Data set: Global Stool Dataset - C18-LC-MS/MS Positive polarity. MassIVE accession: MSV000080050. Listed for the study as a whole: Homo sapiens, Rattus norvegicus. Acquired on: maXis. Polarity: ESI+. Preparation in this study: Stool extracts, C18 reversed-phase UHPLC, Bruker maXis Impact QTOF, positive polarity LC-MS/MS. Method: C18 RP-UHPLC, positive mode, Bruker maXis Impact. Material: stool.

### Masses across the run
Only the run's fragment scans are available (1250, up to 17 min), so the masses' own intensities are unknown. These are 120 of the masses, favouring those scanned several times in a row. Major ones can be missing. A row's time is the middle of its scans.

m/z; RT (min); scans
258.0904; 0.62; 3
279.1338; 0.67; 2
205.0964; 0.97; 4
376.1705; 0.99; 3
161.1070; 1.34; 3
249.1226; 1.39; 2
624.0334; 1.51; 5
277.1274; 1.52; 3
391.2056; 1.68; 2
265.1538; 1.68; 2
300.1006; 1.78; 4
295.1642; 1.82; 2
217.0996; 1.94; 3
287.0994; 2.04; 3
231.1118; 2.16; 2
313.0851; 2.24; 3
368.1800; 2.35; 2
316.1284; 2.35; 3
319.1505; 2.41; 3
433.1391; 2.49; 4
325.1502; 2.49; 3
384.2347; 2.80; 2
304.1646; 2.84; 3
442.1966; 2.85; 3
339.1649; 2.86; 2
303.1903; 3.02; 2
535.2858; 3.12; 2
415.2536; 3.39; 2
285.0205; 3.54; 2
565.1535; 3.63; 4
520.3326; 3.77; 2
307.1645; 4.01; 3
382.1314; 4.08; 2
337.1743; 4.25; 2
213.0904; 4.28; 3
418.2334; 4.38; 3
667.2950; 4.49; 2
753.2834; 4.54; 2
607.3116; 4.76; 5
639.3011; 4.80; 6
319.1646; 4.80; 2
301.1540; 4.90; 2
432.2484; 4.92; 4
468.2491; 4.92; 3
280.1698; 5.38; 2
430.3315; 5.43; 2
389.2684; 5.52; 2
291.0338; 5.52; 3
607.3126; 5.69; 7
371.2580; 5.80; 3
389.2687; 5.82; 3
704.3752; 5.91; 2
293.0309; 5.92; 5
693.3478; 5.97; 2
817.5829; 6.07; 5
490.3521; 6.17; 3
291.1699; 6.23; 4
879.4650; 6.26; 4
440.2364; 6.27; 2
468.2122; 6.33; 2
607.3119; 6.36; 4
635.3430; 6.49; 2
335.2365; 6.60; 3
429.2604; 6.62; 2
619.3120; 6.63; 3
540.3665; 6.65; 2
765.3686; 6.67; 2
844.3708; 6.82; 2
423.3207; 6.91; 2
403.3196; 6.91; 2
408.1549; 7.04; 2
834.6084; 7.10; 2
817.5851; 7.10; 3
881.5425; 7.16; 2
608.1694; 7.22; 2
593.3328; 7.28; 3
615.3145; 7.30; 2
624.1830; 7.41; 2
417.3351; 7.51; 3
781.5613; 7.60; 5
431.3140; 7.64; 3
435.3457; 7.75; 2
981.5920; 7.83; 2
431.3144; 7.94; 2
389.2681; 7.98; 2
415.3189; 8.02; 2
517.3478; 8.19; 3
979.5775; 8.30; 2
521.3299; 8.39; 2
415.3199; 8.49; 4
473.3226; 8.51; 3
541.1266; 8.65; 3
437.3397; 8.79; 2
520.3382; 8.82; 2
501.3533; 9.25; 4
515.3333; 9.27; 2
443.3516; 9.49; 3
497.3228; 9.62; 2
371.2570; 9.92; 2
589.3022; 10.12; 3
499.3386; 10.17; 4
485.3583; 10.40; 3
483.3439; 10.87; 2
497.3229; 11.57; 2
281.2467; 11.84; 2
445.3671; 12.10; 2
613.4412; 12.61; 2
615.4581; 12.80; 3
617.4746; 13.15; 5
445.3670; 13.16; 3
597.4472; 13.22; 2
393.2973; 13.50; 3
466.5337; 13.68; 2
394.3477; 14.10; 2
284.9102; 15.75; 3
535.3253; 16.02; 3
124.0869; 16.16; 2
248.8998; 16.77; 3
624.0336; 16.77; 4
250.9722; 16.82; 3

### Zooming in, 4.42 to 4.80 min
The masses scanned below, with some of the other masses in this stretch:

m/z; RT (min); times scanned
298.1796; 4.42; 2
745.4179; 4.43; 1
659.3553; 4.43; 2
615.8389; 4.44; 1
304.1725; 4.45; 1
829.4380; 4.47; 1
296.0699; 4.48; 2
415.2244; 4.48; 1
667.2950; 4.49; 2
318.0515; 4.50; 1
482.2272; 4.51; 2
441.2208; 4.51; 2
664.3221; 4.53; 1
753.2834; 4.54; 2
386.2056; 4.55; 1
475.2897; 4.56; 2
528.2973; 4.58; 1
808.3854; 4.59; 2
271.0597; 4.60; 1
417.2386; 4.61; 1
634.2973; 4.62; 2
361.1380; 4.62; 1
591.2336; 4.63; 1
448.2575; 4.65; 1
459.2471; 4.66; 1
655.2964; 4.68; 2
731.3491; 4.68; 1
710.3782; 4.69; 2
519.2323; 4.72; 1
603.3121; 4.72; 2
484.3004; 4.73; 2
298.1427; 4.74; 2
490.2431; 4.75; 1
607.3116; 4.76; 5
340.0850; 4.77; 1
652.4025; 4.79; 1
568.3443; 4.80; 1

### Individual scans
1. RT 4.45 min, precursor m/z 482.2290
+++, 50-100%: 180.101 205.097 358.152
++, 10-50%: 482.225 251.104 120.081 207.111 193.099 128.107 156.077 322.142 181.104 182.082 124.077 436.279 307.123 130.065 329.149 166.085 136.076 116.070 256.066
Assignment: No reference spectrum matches. Candidate ion formulas, none certain: C26H32N3O6+ 0.16. Low-mass fragments fit 136.076 C8H10NO+, 130.065 C9H8N+, 120.081 C8H10N+, 116.070 C5H10NO2+.

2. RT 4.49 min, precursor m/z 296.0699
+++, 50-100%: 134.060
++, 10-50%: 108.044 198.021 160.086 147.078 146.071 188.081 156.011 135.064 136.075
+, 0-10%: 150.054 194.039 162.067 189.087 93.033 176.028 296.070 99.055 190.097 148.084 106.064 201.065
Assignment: Putatively Acetyl-sulfamethoxazole (C12H13N3O4S, [M+H]+): c1cc(S(=O)(=O)Nc2cc(C)on2)ccc1NC(C)=O. Compound class: Benzenoids > Benzene and substituted derivatives.
Assigned peaks: m/z 93.033 C6H5O+; m/z 99.055 C4H7N2O+ from *Nc1cc(C)on1; m/z 108.044 C6H6NO+; m/z 134.060 C8H8NO+ from *c1ccc(NC(C)=O)cc1; m/z 136.075 C8H10NO+ from *c1ccc(NC(C)=O)cc1; m/z 146.071 C8H8N3+; m/z 147.078 C8H9N3+•; m/z 150.054 C8H8NO2+; m/z 156.011 C6H6NO2S+; m/z 160.086 C9H10N3+; m/z 176.028 C8H6N3S+; m/z 188.081 C10H10N3O+; m/z 190.097 C10H12N3O+; m/z 198.021 C8H8NO3S+ from *S(=O)(=O)c1ccc(NC(C)=O)cc1; m/z 201.065 C11H9N2O2+; m/z 296.070 C12H14N3O4S+ precursor

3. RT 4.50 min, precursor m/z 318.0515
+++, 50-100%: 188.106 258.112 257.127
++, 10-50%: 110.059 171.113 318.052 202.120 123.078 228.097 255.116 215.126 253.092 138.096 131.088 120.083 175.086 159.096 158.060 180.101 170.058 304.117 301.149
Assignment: Elutes with scan 2, and together they fit one molecule, C12H13N3O4S, as [M+H]+ there and [M+Na]+ here. That would make the ion C12H13N3NaO4S+.

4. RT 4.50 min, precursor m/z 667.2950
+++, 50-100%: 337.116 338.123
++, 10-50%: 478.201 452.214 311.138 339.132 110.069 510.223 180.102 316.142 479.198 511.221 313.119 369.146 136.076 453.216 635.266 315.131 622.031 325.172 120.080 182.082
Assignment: Likely formula C34H42N4O10 ([M+H]+, ion C34H43N4O10+). (p = 0.88). Likely class: Tetrapyrroles and derivatives. A better scan would help confirm this.
Possible structures for C34H42N4O10 [M+H]+ (probability): 13% COC(=O)C1C(=O)c2c([nH]c(CC3NC(=O)C(C)=C3CCO)c2C)C1c1[nH]c(CC2NC(=O)C(C(O)CO)=C2C)c(C)c1CCC(=O)O (in silico); 87% none of these
Assigned peaks: m/z 120.080 C8H10N+; m/z 136.076 C8H10NO+; m/z 180.102 C10H14NO2+; m/z 182.082 C12H10N2+•; m/z 311.138 C18H19N2O3+; m/z 316.142 C20H18N3O+; m/z 338.123 C16H20NO7+; m/z 339.132 C19H19N2O4+; m/z 478.201 C31H28NO4+; m/z 479.198 C23H31N2O9+; m/z 511.221 C31H31N2O5+; m/z 635.266 C33H39N4O9+

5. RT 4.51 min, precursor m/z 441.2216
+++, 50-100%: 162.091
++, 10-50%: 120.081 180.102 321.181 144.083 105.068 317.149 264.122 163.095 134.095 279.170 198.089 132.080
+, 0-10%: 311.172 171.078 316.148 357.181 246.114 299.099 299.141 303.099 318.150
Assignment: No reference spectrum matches. No confident formula. Neutral losses: C6H10O5 to 279.170. Low-mass fragments fit 134.095 C9H12N+, 132.080 C9H10N+, 120.081 C8H10N+.

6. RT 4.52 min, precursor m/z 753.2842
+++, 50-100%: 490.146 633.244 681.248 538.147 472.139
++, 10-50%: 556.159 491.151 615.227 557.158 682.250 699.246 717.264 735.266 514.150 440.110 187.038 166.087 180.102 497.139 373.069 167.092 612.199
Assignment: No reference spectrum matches. No confident formula. Neutral losses: 2 H2O to 717.264. Low-mass fragments fit 166.087 C9H12NO2+.

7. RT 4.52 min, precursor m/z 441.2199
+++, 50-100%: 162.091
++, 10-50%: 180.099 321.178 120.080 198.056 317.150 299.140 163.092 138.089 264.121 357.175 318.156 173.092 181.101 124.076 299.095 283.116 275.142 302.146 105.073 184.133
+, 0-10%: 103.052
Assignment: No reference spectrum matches. No confident formula. Low-mass fragments fit 124.076 C7H10NO+, 120.080 C8H10N+.

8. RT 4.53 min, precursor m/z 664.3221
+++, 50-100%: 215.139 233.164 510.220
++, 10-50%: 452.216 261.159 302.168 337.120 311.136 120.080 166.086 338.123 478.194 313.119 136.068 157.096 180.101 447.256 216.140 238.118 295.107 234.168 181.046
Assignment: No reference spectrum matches. No confident formula. Low-mass fragments fit 120.080 C8H10N+.

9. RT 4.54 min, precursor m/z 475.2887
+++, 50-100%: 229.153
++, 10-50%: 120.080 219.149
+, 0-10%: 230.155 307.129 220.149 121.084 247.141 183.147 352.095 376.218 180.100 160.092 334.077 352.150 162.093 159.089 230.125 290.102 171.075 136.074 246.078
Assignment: Likely formula C25H38N4O5 ([M+H]+, ion C25H39N4O5+). (p = 0.96).
Possible structures for C25H38N4O5 [M+H]+ (probability): 12% CCC(C)C(NC(=O)C1CCCN1C(=O)C(Cc1ccccc1)NC(=O)C(N)C(C)C)C(=O)O (in silico); 5% CC(C)CC(NC(=O)C1CCCN1C(=O)C(Cc1ccccc1)NC(=O)C(N)C(C)C)C(=O)O (in silico); 83% none of these
Assigned peaks: m/z 120.080 C8H10N+; m/z 219.149 C13H19N2O+; m/z 229.153 C11H21N2O3+; m/z 307.129 C15H19N2O5+

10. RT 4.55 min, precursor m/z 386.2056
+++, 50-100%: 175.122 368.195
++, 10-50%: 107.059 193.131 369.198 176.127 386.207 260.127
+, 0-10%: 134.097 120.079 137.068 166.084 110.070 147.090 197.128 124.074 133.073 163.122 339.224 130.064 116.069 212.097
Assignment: Likely formula C21H27N3O4 ([M+H]+, ion C21H28N3O4+). (p = 0.87). Likely class: Carboxylic acids and derivatives.
Assigned peaks: m/z 107.059 C6H7N2+; m/z 110.070 C5H8N3+; m/z 120.079 C8H10N+; m/z 130.064 C9H8N+; m/z 134.097 C9H12N+; m/z 147.090 C9H11N2+; m/z 163.122 C10H15N2+; m/z 175.122 C11H15N2+; m/z 197.128 C10H17N2O2+; m/z 260.127 C15H18NO3+; m/z 368.195 C21H26N3O3+; m/z 386.207 C21H28N3O4+ precursor

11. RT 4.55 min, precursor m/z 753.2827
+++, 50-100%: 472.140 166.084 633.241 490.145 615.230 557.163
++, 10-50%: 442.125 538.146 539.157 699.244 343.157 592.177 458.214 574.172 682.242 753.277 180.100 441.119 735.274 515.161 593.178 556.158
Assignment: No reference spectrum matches. No confident formula. Neutral losses: H2O to 735.274.

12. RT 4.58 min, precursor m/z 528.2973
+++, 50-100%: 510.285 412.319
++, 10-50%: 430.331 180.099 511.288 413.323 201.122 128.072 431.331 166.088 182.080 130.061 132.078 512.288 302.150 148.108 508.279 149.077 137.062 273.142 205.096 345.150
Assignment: Best ion formula, uncertain: C27H46NO7S+. (p = 0.80).
Assigned peaks: m/z 137.062 C5H13O2S+; m/z 166.088 C6H16NO2S+; m/z 182.080 C9H12NO3+; m/z 430.331 C27H44NO3+; m/z 510.285 C27H44NO6S+

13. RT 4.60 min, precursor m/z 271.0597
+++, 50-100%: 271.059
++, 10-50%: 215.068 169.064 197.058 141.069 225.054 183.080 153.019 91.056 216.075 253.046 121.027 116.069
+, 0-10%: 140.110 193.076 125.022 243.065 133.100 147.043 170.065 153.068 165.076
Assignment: Ion formula C15H11O5+; adduct and structure open.

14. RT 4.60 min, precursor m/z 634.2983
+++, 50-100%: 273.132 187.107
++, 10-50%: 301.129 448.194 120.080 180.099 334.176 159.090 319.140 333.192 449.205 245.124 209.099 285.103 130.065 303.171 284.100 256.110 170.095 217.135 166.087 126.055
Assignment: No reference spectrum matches. No confident formula. Low-mass fragments fit 170.095 C12H12N+, 166.087 C9H12NO2+, 130.065 C9H8N+, 126.055 C6H8NO2+, 120.080 C8H10N+.

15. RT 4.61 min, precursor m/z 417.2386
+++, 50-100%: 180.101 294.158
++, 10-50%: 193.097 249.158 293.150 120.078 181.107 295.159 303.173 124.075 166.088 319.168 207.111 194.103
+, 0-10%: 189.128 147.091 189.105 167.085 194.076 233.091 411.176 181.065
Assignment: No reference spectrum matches. No confident formula. Low-mass fragments fit 147.091 C9H11N2+.

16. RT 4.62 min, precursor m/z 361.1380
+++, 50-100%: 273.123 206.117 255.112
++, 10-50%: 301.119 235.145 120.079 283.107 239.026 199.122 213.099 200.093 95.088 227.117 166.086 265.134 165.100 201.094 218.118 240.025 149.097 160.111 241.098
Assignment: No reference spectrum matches. Candidate ion formulas, none certain: C18H21N2O6+ 0.57. Top candidate: [M+H]+ of C18H20N2O6. Assuming C18H21N2O6+: assigned ions: 301.119 C16H17N2O4+, 283.107 C16H15N2O3+, 273.123 C15H17N2O3+, 265.134 C17H17N2O+, 255.112 C15H15N2O2+, 241.098 C14H13N2O2+, 227.117 C14H15N2O+, 218.118 C13H16NO2+, 206.117 C12H16NO2+, 199.122 C13H15N2+, 166.086 C9H12NO2+, 160.111 C11H14N+, 149.097 C10H13O+, 120.079 C8H10N+.

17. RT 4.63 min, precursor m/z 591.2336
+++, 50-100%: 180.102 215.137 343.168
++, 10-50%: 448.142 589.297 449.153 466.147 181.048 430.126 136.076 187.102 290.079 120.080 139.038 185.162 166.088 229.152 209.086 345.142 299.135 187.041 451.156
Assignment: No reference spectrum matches. No confident formula. Low-mass fragments fit 136.076 C8H10NO+.

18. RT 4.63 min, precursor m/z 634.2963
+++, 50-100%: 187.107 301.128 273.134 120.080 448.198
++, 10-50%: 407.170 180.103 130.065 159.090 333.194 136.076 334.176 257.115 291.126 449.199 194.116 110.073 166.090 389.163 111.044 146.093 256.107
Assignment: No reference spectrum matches. No confident formula. Low-mass fragments fit 130.065 C9H8N+, 120.080 C8H10N+.

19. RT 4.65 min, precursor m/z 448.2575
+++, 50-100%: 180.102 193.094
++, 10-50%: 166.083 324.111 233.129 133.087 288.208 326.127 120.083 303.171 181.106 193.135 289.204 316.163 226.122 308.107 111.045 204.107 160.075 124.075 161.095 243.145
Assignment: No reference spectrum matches. No confident formula. Low-mass fragments fit 111.045 C6H7O2+.

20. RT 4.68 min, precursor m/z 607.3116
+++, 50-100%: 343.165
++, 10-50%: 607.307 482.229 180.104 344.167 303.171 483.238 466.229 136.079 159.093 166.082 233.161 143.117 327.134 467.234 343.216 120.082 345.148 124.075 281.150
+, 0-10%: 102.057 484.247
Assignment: Best ion formula, uncertain: C33H43N4O7+. A better scan would help confirm this. (p = 0.84).
Assigned peaks: m/z 124.075 C7H10NO+; m/z 143.117 C7H15N2O+; m/z 166.082 C4H12N3O4+; m/z 233.161 C9H21N4O3+; m/z 281.150 C14H21N2O4+; m/z 327.134 C18H19N2O4+; m/z 343.165 C19H23N2O4+; m/z 345.148 C23H21O3+; m/z 466.229 C26H32N3O5+; m/z 467.234 C30H31N2O3+; m/z 483.238 C28H35O7+; m/z 484.247 C31H34NO4+; m/z 607.307 C33H43N4O7+ precursor

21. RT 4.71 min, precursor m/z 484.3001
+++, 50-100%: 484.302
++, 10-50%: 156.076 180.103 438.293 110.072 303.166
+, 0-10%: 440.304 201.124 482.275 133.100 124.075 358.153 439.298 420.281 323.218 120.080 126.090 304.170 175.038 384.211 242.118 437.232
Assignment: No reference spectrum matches. No confident formula. Neutral losses: CH2O2 to 438.293, CH2O2 + H2O to 420.281.

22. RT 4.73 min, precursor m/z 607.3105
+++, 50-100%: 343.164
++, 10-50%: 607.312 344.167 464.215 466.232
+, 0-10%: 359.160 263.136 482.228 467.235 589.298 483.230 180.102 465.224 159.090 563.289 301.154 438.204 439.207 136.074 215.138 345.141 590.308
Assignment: Likely formula C33H42N4O7 ([M+H]+, ion C33H43N4O7+). (p = 0.81). Likely class: Tetrapyrroles and derivatives.
Assigned peaks: m/z 159.090 C10H11N2+; m/z 180.102 C10H14NO2+; m/z 343.164 C19H23N2O4+; m/z 359.160 C19H23N2O5+; m/z 464.215 C26H30N3O5+; m/z 465.224 C28H33O6+; m/z 466.232 C26H32N3O5+; m/z 467.235 C30H31N2O3+; m/z 589.298 C33H41N4O6+; m/z 607.312 C33H43N4O7+ precursor

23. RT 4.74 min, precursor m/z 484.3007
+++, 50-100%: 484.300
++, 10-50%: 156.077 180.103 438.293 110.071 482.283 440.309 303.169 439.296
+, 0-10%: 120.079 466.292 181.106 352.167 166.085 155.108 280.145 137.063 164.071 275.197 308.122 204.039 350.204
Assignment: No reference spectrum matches. No confident formula. Neutral losses: CO2 to 440.309, CH2O2 to 438.293.

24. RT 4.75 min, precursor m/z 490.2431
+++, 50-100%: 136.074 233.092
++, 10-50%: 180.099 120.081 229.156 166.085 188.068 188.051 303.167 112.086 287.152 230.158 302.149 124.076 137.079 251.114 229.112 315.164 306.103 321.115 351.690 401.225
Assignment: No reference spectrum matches. No confident formula. Low-mass fragments fit 120.081 C8H10N+.

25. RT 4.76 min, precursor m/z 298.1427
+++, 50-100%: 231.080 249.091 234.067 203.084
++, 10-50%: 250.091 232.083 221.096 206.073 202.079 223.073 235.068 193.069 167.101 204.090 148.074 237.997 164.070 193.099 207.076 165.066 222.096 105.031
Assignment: Likely formula C18H19NO3 ([M+H]+, ion C18H20NO3+). (p = 0.91).
Assigned peaks: m/z 164.070 C9H10NO2+; m/z 193.099 C15H13+; m/z 203.084 C16H11+; m/z 206.073 C15H10O+•; m/z 221.096 C16H13O+; m/z 223.073 C15H11O2+; m/z 231.080 C17H11O+; m/z 234.067 C16H10O2+•; m/z 249.091 C17H13O2+

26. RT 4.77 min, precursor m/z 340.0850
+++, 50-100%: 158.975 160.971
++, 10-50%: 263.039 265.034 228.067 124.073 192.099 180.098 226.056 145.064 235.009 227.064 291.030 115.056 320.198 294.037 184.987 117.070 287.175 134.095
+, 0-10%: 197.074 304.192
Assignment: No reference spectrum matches. No confident formula. Low-mass fragments fit 117.070 C9H9+.

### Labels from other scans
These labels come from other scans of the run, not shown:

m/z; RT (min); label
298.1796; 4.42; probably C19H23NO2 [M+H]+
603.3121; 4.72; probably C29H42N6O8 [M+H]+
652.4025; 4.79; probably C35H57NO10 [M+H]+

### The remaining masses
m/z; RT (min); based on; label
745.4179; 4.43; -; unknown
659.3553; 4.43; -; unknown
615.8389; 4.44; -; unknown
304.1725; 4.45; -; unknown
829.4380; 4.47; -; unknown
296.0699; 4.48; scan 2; putatively Acetyl-sulfamethoxazole, C12H13N3O4S [M+H]+
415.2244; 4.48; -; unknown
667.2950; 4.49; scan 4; probably C34H42N4O10 [M+H]+
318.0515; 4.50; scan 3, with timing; probably [M+Na]+ of the molecule that gives 296.0699 (putatively Acetyl-sulfamethoxazole)
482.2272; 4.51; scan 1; unknown
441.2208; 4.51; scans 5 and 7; unknown
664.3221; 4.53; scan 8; unknown
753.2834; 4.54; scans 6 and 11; unknown
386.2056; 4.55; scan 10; probably C21H27N3O4 [M+H]+
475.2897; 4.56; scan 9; probably C25H38N4O5 [M+H]+
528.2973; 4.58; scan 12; tentatively C27H46NO7S+
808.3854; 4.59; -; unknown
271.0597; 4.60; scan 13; probably C15H11O5+
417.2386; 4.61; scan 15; unknown
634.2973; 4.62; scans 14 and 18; unknown
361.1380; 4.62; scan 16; unknown
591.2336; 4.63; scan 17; unknown
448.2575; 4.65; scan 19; unknown
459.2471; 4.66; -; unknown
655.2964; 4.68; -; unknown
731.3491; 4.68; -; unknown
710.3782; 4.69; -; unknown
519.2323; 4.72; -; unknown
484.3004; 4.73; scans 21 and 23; unknown
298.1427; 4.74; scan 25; probably C18H19NO3 [M+H]+
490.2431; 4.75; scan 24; unknown
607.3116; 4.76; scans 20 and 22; probably C33H42N4O7 [M+H]+
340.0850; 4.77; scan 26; unknown
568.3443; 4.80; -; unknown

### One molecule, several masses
- At 4.48 min, 2 masses probably come from one molecule, putatively Acetyl-sulfamethoxazole (C12H13N3O4S): 296.0699 [M+H]+ and 318.0515 [M+Na]+.